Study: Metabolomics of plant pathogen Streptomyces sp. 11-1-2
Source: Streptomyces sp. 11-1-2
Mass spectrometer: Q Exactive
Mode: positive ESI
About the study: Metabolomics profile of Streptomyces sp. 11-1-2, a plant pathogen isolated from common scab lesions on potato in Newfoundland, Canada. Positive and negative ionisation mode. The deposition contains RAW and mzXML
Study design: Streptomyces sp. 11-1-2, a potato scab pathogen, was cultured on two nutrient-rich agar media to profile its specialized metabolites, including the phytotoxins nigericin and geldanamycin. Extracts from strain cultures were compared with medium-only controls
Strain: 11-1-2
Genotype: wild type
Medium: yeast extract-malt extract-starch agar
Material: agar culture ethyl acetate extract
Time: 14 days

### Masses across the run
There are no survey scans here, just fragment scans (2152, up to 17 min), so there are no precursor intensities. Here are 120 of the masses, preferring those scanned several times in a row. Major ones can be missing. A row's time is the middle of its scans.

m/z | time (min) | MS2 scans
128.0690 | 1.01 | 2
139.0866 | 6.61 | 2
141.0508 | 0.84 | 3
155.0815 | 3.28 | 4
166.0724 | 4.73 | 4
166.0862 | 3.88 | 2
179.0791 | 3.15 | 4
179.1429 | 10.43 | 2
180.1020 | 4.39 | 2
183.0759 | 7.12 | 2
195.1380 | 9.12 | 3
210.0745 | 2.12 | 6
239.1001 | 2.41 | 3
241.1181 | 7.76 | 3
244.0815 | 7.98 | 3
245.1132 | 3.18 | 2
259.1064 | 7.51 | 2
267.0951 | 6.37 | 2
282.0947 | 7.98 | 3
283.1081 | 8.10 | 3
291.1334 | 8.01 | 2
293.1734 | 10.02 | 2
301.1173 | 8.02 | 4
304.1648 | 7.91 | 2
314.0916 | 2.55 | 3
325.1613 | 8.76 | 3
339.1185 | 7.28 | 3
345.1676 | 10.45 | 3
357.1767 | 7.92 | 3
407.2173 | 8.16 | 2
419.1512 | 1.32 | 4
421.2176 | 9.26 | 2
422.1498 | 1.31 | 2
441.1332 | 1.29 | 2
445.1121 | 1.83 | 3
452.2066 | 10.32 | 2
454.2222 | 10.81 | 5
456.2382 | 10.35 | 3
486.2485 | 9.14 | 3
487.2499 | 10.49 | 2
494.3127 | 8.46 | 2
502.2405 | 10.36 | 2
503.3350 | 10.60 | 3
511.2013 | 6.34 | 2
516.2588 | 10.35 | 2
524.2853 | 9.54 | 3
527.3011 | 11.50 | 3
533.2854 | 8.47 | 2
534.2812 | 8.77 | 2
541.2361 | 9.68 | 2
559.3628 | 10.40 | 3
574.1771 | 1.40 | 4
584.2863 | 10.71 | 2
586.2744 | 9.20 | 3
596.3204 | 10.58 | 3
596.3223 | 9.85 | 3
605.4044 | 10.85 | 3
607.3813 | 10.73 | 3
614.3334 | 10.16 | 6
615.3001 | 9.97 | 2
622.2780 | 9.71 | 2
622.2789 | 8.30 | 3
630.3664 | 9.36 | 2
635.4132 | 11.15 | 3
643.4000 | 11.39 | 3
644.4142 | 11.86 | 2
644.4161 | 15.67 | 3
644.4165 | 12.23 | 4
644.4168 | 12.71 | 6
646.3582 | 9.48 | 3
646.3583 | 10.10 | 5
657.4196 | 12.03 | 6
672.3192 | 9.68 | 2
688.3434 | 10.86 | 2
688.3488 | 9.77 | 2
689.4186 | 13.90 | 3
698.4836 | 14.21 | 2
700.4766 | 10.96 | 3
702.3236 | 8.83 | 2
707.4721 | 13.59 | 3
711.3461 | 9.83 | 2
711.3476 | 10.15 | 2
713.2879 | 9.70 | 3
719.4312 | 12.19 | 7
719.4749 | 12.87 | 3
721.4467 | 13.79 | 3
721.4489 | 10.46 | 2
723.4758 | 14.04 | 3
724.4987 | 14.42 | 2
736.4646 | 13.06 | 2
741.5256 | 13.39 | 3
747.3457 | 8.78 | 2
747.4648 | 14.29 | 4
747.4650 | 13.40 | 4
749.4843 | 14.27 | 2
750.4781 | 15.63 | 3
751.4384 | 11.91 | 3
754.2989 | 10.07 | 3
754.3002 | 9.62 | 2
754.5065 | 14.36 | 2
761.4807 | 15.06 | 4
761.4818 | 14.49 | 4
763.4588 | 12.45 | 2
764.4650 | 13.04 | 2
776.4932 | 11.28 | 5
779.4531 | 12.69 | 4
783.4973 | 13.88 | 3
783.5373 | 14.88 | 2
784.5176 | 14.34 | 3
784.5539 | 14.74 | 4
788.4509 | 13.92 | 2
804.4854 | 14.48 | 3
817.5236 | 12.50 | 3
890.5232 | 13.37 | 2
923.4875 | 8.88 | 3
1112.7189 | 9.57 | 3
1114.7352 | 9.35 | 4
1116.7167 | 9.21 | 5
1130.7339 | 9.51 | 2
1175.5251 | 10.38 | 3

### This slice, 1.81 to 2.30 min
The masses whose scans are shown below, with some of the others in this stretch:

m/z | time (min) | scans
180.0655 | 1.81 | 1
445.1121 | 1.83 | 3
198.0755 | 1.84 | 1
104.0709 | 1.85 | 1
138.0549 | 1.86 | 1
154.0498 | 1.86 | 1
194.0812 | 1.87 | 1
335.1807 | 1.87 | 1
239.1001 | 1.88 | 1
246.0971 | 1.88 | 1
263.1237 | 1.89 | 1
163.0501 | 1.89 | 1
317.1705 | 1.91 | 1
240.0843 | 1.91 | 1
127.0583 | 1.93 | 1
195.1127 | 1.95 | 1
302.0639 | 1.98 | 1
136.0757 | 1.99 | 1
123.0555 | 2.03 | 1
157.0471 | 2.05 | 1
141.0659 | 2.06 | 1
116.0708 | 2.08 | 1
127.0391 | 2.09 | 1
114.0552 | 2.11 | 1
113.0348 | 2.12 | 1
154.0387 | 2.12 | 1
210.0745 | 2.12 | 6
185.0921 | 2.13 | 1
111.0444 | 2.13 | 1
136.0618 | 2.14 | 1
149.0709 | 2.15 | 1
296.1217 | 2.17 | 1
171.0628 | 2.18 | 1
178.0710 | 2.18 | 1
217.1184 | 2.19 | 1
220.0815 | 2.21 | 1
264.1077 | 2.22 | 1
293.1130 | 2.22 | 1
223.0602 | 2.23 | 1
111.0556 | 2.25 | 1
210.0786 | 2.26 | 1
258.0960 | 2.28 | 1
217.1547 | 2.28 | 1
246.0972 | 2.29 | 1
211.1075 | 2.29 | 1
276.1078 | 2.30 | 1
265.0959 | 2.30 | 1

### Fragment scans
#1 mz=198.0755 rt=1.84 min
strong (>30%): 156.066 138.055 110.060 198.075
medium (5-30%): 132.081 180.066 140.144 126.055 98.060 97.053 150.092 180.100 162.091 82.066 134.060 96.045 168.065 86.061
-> Ion formula C9H12NO4+; adduct and structure open. Estimated probability 1.00.
Annotated peaks:
  82.066 = C5H8N+
  86.061 = C4H8NO+
  96.045 = C5H6NO+
  98.060 = C5H8NO+
  110.060 = C6H8NO+ (loss of C3H4O3)
  126.055 = C6H8NO2+ (loss of C3H4O2)
  134.060 = C8H8NO+ (loss of CH2O2 + H2O)
  138.055 = C7H8NO2+ (loss of C2H4O2)
  156.066 = C7H10NO3+ (loss of C2H2O)
  168.065 = C8H10NO3+ (loss of CH2O)
  180.066 = C9H10NO3+ (loss of H2O)
  198.075 = precursor

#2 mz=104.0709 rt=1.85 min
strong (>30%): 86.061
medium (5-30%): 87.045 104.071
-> [M+H]+ of C4H9NO2; a weak lead is 3-aminoisobutanoic acid, CC(CN)C(=O)O or something close to it. Estimated probability 0.57.
Annotated peaks:
  86.061 = C4H8NO+ (loss of H2O)
  87.045 = C4H7O2+ (loss of NH3)
  104.071 = precursor
Structure candidates for C4H9NO2 [M+H]+, most likely first:
  3-aminoisobutanoic acid, CC(CN)C(=O)O (26%)
  not listed (74%)

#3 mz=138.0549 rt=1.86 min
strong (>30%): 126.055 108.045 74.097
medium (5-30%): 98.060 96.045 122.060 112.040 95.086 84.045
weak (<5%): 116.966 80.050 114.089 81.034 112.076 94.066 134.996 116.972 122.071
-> Ion formula C7H8NO2+; adduct and structure open. Estimated probability 1.00.
Annotated peaks:
  80.050 = C5H6N+ (loss of C2H2O2)
  84.045 = C4H6NO+ (loss of C3H2O)
  96.045 = C5H6NO+ (loss of C2H2O)
  108.045 = C6H6NO+ (loss of CH2O)
  112.040 = C5H6NO2+ (loss of C2H2)

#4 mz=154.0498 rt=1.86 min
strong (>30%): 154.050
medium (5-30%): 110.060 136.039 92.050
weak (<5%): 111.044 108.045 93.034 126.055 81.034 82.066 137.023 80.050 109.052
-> [M+H]+ of 3-amino-5-hydroxybenzoic acid (C7H7NO3); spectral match. C(=O)(O)c1cc(N)cc(O)c1.
Annotated peaks:
  80.050 = C5H6N+ (loss of C2H2O3)
  81.034 = C5H5O+ (loss of C2H3NO2)
  82.066 = C5H8N+ (loss of C2O3)
  92.050 = C6H6N+ (loss of CH2O3)
  93.034 = C6H5O+ (loss of CH3NO2)
  108.045 = C6H6NO+ (loss of CH2O2)
  110.060 = C6H8NO+ (loss of CO2)
  111.044 = C6H7O2+ (loss of HNCO)
  126.055 = C6H8NO2+ (loss of CO)
  136.039 = C7H6NO2+ (loss of H2O)
  137.023 = C7H5O3+ (loss of NH3)
  154.050 = precursor

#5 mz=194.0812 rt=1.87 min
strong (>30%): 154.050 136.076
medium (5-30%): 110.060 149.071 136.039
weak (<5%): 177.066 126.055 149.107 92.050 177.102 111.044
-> Ion C10H12NO3+, likely [M+H]+ of C10H11NO3; structure open. Estimated probability 0.77.
Annotated peaks:
  110.060 = C6H8NO+ (loss of C4H4O2)
  136.039 = C7H6NO2+ (loss of C3H6O)
  136.076 = C8H10NO+ (loss of C2H2O2)
  154.050 = C7H8NO3+ (loss of C3H4)

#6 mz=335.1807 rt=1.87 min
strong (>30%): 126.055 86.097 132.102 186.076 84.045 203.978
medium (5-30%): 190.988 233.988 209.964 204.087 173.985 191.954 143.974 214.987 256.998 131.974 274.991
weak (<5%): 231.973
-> Best ion formula, uncertain: C14H27N2O7+. Estimated probability 0.51.
Annotated peaks:
  84.045 = C4H6NO+
  86.097 = C5H12N+
  126.055 = C6H8NO2+
  132.102 = C6H14NO2+
  186.076 = C8H12NO4+
  204.087 = C8H14NO5+

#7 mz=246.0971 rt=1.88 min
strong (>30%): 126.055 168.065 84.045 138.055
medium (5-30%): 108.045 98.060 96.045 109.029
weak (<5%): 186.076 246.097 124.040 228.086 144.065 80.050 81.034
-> Ion formula C10H16NO6+; adduct and structure open. Estimated probability 1.00.
Annotated peaks:
  84.045 = C4H6NO+
  96.045 = C5H6NO+
  98.060 = C5H8NO+
  108.045 = C6H6NO+
  109.029 = C6H5O2+
  126.055 = C6H8NO2+
  138.055 = C7H8NO2+
  168.065 = C8H10NO3+ (loss of C2H6O3)
  186.076 = C8H12NO4+ (loss of C2H4O2)
  246.097 = precursor

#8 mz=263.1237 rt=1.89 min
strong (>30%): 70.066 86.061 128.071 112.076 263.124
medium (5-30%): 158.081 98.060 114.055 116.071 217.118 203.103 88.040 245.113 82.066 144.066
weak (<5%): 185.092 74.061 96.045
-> Ion C10H19N2O6+, likely [M+H]+ of C10H18N2O6; structure open. Estimated probability 0.99.
Annotated peaks:
  70.066 = C4H8N+
  82.066 = C5H8N+
  86.061 = C4H8NO+
  88.040 = C3H6NO2+
  98.060 = C5H8NO+
  112.076 = C6H10NO+
  114.055 = C5H8NO2+
  116.071 = C5H10NO2+
  128.071 = C6H10NO2+
  144.066 = C6H10NO3+
  158.081 = C7H12NO3+
  185.092 = C8H13N2O3+ (loss of C2H6O3)
  203.103 = C8H15N2O4+ (loss of C2H4O2)
  217.118 = C9H17N2O4+ (loss of CH2O2)
  245.113 = C10H17N2O5+ (loss of H2O)
  263.124 = precursor

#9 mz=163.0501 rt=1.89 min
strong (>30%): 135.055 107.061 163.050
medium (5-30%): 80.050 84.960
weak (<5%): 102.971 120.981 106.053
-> Ion formula C8H7N2O2+; adduct and structure open. Estimated probability 1.00.
Annotated peaks:
  80.050 = C5H6N+ (loss of C3HNO2)
  107.061 = C6H7N2+ (loss of C2O2)
  135.055 = C7H7N2O+ (loss of CO)
  163.050 = precursor

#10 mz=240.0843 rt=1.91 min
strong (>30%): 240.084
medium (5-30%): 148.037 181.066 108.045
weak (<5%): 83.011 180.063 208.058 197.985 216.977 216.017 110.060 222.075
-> Ion C9H15NNaO5+, likely [M+Na]+ of C9H15NO5; structure open. Estimated probability 0.80.
Annotated peaks:
  83.011 = C2H4NaO2+
  108.045 = C6H6NO+
  148.037 = C6H7NNaO2+ (loss of C3H8O3)
  180.063 = C7H11NNaO3+ (loss of C2H4O2)
  240.084 = precursor

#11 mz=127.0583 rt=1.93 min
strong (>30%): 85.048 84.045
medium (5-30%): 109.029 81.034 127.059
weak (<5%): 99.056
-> Mass differences fit C2H2O to 85.048.

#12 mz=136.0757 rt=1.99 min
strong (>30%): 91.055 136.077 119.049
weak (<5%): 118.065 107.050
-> Ion formula C8H10NO+; adduct and structure open. Estimated probability 1.00.
Annotated peaks:
  91.055 = C7H7+ (loss of CH3NO)
  118.065 = C8H8N+ (loss of H2O)
  119.049 = C8H7O+ (loss of NH3)
  136.077 = precursor

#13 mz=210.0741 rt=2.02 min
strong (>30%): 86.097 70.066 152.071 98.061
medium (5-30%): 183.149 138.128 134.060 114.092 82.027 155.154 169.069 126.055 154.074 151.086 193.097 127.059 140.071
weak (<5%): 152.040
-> Low-mass fragments fit 152.071 C8H10NO2+, 140.071 C7H10NO2+, 126.055 C6H8NO2+, 114.092 C6H12NO+, 98.061 C5H8NO+, 86.097 C5H12N+. Often a marker: 86.097 (leucine or isoleucine immonium); isomers are possible.

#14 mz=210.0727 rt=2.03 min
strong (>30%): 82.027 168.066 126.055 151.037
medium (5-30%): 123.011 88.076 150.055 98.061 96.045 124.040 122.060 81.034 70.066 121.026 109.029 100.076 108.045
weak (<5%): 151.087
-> Low-mass fragments fit 126.055 C6H8NO2+, 100.076 C5H10NO+, 98.061 C5H8NO+, 96.045 C5H6NO+, 88.076 C4H10NO+.

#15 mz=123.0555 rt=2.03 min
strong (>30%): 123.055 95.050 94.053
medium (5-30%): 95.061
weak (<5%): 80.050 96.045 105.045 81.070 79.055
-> Ion formula C6H7N2O+; adduct and structure open. Estimated probability 1.00.
Annotated peaks:
  80.050 = C5H6N+ (loss of HNCO)
  94.053 = C5H6N2+•
  95.061 = C5H7N2+ (loss of CO)
  96.045 = C5H6NO+ (loss of HCN)
  123.055 = precursor

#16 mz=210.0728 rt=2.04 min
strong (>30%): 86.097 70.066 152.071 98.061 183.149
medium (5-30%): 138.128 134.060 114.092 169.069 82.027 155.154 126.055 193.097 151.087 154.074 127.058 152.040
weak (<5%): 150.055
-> Low-mass fragments fit 126.055 C6H8NO2+, 114.092 C6H12NO+, 98.061 C5H8NO+, 86.097 C5H12N+. Often a marker: 86.097 (leucine or isoleucine immonium); isomers are possible.

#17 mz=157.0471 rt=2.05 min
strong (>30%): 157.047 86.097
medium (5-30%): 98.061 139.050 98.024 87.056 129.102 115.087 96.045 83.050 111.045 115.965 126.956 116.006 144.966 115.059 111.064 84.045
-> Low-mass fragments fit 98.024 C4H4NO2+, 87.056 C3H7N2O+, 84.045 C4H6NO+. Often a marker: 84.045 (glutamate or glutamine fragment); isomers are possible.

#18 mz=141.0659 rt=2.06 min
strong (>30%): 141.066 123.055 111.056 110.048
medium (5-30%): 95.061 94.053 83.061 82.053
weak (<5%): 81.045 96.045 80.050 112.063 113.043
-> Ion C6H9N2O2+, likely [M+H]+ of C6H8N2O2; structure open. Estimated probability 0.92.
Annotated peaks:
  83.061 = C4H7N2+ (loss of C2H2O2)
  94.053 = C5H6N2+•
  95.061 = C5H7N2+ (loss of CH2O2)
  110.048 = C5H6N2O+•
  111.056 = C5H7N2O+ (loss of CH2O)
  123.055 = C6H7N2O+ (loss of H2O)
  141.066 = precursor
Structure candidates for C6H8N2O2 [M+H]+, most likely first:
  2-hydroxy-3-(1H-imidazol-5-yl)propanal, O=CC(O)Cc1cnc[nH]1 (41%)
  imidazole propionate, O=C(O)CCc1c[nH]cn1 (3%)
  not listed (56%)

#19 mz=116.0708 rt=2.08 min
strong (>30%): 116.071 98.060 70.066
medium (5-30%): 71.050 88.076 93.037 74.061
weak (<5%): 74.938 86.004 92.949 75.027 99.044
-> Ion C5H10NO2+, likely [M+H]+ of C5H9NO2; structure open. Estimated probability 0.85.
Annotated peaks:
  70.066 = C4H8N+ (loss of CH2O2)
  71.050 = C4H7O+ (loss of CH3NO)
  74.061 = C3H8NO+ (loss of C2H2O)
  88.076 = C4H10NO+ (loss of CO)
  98.060 = C5H8NO+ (loss of H2O)
  116.071 = precursor

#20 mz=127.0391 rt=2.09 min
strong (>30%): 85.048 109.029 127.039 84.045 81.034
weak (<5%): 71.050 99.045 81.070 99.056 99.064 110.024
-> Ion formula C6H7O3+; adduct and structure open.

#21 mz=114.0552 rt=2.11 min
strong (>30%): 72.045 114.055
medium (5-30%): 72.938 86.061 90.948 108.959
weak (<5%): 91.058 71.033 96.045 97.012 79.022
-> Ion C5H8NO2+, likely [M+H]+ of C5H7NO2; structure open. Estimated probability 0.86.
Annotated peaks:
  72.045 = C3H6NO+ (loss of C2H2O)
  86.061 = C4H8NO+ (loss of CO)
  96.045 = C5H6NO+ (loss of H2O)
  114.055 = precursor

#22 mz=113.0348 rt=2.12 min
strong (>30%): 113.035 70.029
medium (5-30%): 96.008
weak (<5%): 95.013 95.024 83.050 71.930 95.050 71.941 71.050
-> Tentatively Uracil, O=c1cc[nH]c(=O)[nH]1 (C4H4N2O2, [M+H]+). Estimated probability 0.52. Likely class: Diazines.
Annotated peaks:
  70.029 = C3H4NO+ (loss of HNCO)
  95.024 = C4H3N2O+ (loss of H2O)
  96.008 = C4H2NO2+ (loss of NH3)
  113.035 = precursor
Structure candidates for C4H4N2O2 [M+H]+, most likely first:
  Uracil, O=c1cc[nH]c(=O)[nH]1 (52%)
  not listed (48%)

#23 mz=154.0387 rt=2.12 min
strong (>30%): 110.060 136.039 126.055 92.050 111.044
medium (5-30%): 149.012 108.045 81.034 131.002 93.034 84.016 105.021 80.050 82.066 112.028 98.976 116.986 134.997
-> Low-mass fragments fit 108.045 C6H6NO+, 93.034 C6H5O+, 81.034 C5H5O+, 80.050 C5H6N+.

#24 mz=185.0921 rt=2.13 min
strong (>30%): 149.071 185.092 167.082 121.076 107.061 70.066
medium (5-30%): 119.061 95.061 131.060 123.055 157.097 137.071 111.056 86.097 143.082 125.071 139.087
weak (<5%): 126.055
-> Ion C8H13N2O3+, likely [M+H]+ of C8H12N2O3; structure open. Estimated probability 0.93.
Annotated peaks:
  70.066 = C4H8N+
  86.097 = C5H12N+ (loss of C3HNO3)
  95.061 = C5H7N2+ (loss of C3H6O3)
  107.061 = C6H7N2+ (loss of C2H6O3)
  111.056 = C5H7N2O+ (loss of C3H6O2)
  119.061 = C7H7N2+
  121.076 = C7H9N2+ (loss of CH2O2 + H2O)
  123.055 = C6H7N2O+ (loss of C2H6O2)
  125.071 = C6H9N2O+ (loss of C2H4O2)
  126.055 = C6H8NO2+ (loss of C2H5NO)
  131.060 = C8H7N2+ (loss of 3 H2O)
  137.071 = C7H9N2O+ (loss of CH4O2)
  139.087 = C7H11N2O+ (loss of CH2O2)
  143.082 = C6H11N2O2+ (loss of C2H2O)
  149.071 = C8H9N2O+ (loss of 2 H2O)
  157.097 = C7H13N2O2+ (loss of CO)
  167.082 = C8H11N2O2+ (loss of H2O)
  185.092 = precursor
Structure candidates for C8H12N2O3 [M+H]+, most likely first:
  4-pyrazin-2-ylbutane-1,2,3-triol, OCC(O)C(O)Cc1cnccn1 (18%)
  3-[3-(hydroxymethyl)pyrazin-2-yl]propane-1,2-diol, OCc1nccnc1CC(O)CO (18%)
  not listed (64%)

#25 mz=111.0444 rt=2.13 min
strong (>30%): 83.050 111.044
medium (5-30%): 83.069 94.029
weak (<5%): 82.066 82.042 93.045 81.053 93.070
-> Ion formula C6H7O2+; adduct and structure open. May be an in-source fragment. Estimated probability 0.94.
Annotated peaks:
  83.050 = C5H7O+ (loss of CO)
  111.044 = precursor

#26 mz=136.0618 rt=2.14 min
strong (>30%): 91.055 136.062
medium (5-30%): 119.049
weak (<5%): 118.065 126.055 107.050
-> Ion formula C5H6N5+; adduct and structure open. Some main peaks are unassigned, so the spectrum may be mixed.

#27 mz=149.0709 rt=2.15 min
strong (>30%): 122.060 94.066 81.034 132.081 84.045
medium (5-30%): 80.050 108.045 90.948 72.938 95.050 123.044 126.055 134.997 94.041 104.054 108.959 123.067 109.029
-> Ion formula C8H9N2O+; adduct and structure open. Estimated probability 0.99.
Annotated peaks:
  80.050 = C5H6N+ (loss of C3H3NO)
  81.034 = C5H5O+ (loss of C3H4N2)
  84.045 = C4H6NO+ (loss of C4H3N)
  94.041 = C6H6O+•
  94.066 = C6H8N+ (loss of C2HNO)
  95.050 = C6H7O+ (loss of C2H2N2)
  108.045 = C6H6NO+ (loss of C2H3N)
  122.060 = C7H8NO+ (loss of HCN)

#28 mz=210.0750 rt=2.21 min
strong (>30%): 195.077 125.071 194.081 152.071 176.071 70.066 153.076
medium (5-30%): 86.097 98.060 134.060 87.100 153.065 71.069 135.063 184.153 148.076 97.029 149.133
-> Low-mass fragments fit 153.076 C5H13O5+, 152.071 C8H10NO2+, 148.076 C9H10NO+, 98.060 C5H8NO+, 97.029 C5H5O2+, 86.097 C5H12N+. Often a marker: 86.097 (leucine or isoleucine immonium); isomers are possible.

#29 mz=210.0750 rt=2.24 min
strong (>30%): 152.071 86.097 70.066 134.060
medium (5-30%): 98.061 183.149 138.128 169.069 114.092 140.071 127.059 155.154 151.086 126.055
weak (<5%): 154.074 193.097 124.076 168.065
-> Low-mass fragments fit 152.071 C8H10NO2+, 140.071 C7H10NO2+, 126.055 C6H8NO2+, 114.092 C6H12NO+, 98.061 C5H8NO+, 86.097 C5H12N+. Often a marker: 86.097 (leucine or isoleucine immonium); isomers are possible.

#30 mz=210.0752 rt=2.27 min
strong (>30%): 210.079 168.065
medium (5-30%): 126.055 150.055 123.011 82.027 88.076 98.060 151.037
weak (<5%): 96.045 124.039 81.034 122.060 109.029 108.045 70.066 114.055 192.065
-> Mass differences fit C2H2O to 168.065, C2H4O2 to 150.055. Low-mass fragments fit 168.065 C8H10NO3+, 150.055 C8H8NO2+, 126.055 C6H8NO2+, 124.039 C6H6NO2+, 122.060 C7H8NO+, 114.055 C5H8NO2+, 109.029 C6H5O2+, 108.045 C6H6NO+, 98.060 C5H8NO+, 96.045 C5H6NO+, 88.076 C4H10NO+, 81.034 C5H5O+.

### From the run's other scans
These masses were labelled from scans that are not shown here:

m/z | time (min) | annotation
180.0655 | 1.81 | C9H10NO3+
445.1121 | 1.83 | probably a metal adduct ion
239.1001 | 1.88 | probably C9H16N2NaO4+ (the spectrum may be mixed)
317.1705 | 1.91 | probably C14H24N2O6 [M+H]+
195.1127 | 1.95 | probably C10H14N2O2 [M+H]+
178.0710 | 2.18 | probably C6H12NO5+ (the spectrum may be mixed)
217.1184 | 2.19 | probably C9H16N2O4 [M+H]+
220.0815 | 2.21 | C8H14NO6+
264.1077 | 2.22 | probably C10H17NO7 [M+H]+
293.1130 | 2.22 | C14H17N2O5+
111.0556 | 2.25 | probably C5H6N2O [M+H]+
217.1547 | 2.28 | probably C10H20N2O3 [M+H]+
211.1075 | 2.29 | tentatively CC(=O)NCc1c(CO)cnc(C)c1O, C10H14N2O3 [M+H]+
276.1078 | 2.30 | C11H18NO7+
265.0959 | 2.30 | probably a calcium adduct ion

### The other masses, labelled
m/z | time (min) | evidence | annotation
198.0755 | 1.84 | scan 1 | C9H12NO4+
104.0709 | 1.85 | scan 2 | tentatively 3-aminoisobutanoic acid or an isomer, C4H9NO2 [M+H]+
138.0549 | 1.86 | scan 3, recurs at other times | C7H8NO2+ (perhaps background, or a peak's tail)
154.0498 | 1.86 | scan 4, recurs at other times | putatively 3-amino-5-hydroxybenzoic acid, C7H7NO3 [M+H]+ (perhaps background, or a peak's tail)
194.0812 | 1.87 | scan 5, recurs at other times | probably C10H11NO3 [M+H]+ (perhaps background, or a peak's tail)
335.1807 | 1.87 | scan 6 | tentatively C14H27N2O7+
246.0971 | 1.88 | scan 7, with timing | probably [M+H-NH3]+ of the molecule that gives 263.1237 (C10H18N2O6)
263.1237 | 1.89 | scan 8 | probably C10H18N2O6 [M+H]+
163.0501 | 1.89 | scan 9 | C8H7N2O2+
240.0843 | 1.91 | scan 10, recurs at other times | probably C9H15NO5 [M+Na]+ (perhaps background, or a peak's tail)
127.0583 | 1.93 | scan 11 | no label
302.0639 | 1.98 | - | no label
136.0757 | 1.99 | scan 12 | C8H10NO+
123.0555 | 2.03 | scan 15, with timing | probably [M+H-H2O]+ of the molecule that gives 141.0659 (C6H8N2O2)
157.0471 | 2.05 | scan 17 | no label
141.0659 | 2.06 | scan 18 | probably C6H8N2O2 [M+H]+
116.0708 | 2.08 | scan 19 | probably C5H9NO2 [M+H]+
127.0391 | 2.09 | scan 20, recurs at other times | probably C6H7O3+ (perhaps background, or a peak's tail)
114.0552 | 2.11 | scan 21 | probably C5H7NO2 [M+H]+
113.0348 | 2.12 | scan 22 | tentatively Uracil, C4H4N2O2 [M+H]+
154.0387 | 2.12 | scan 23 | no label
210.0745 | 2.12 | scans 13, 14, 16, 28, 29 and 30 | no label
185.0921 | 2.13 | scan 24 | probably C8H12N2O3 [M+H]+
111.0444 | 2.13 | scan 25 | probably C6H7O2+
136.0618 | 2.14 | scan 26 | probably C5H6N5+ (the spectrum may be mixed)
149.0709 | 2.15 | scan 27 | C8H9N2O+
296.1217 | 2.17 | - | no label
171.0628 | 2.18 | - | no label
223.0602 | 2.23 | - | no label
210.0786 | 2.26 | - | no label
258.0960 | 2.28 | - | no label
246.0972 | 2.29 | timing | probably [M+H-H2O]+ of the molecule that gives 264.1077 (C10H17NO7)

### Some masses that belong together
- At 1.89 min, 2 masses probably come from one molecule, C10H18N2O6: 263.1237 [M+H]+ and 246.0971 [M+H-NH3]+.
- At 2.06 min, 2 masses probably come from one molecule, C6H8N2O2: 141.0659 [M+H]+ and 123.0555 [M+H-H2O]+.
- At 2.22 min, 2 masses probably come from one molecule, C10H17NO7: 264.1077 [M+H]+ and 246.0972 [M+H-H2O]+.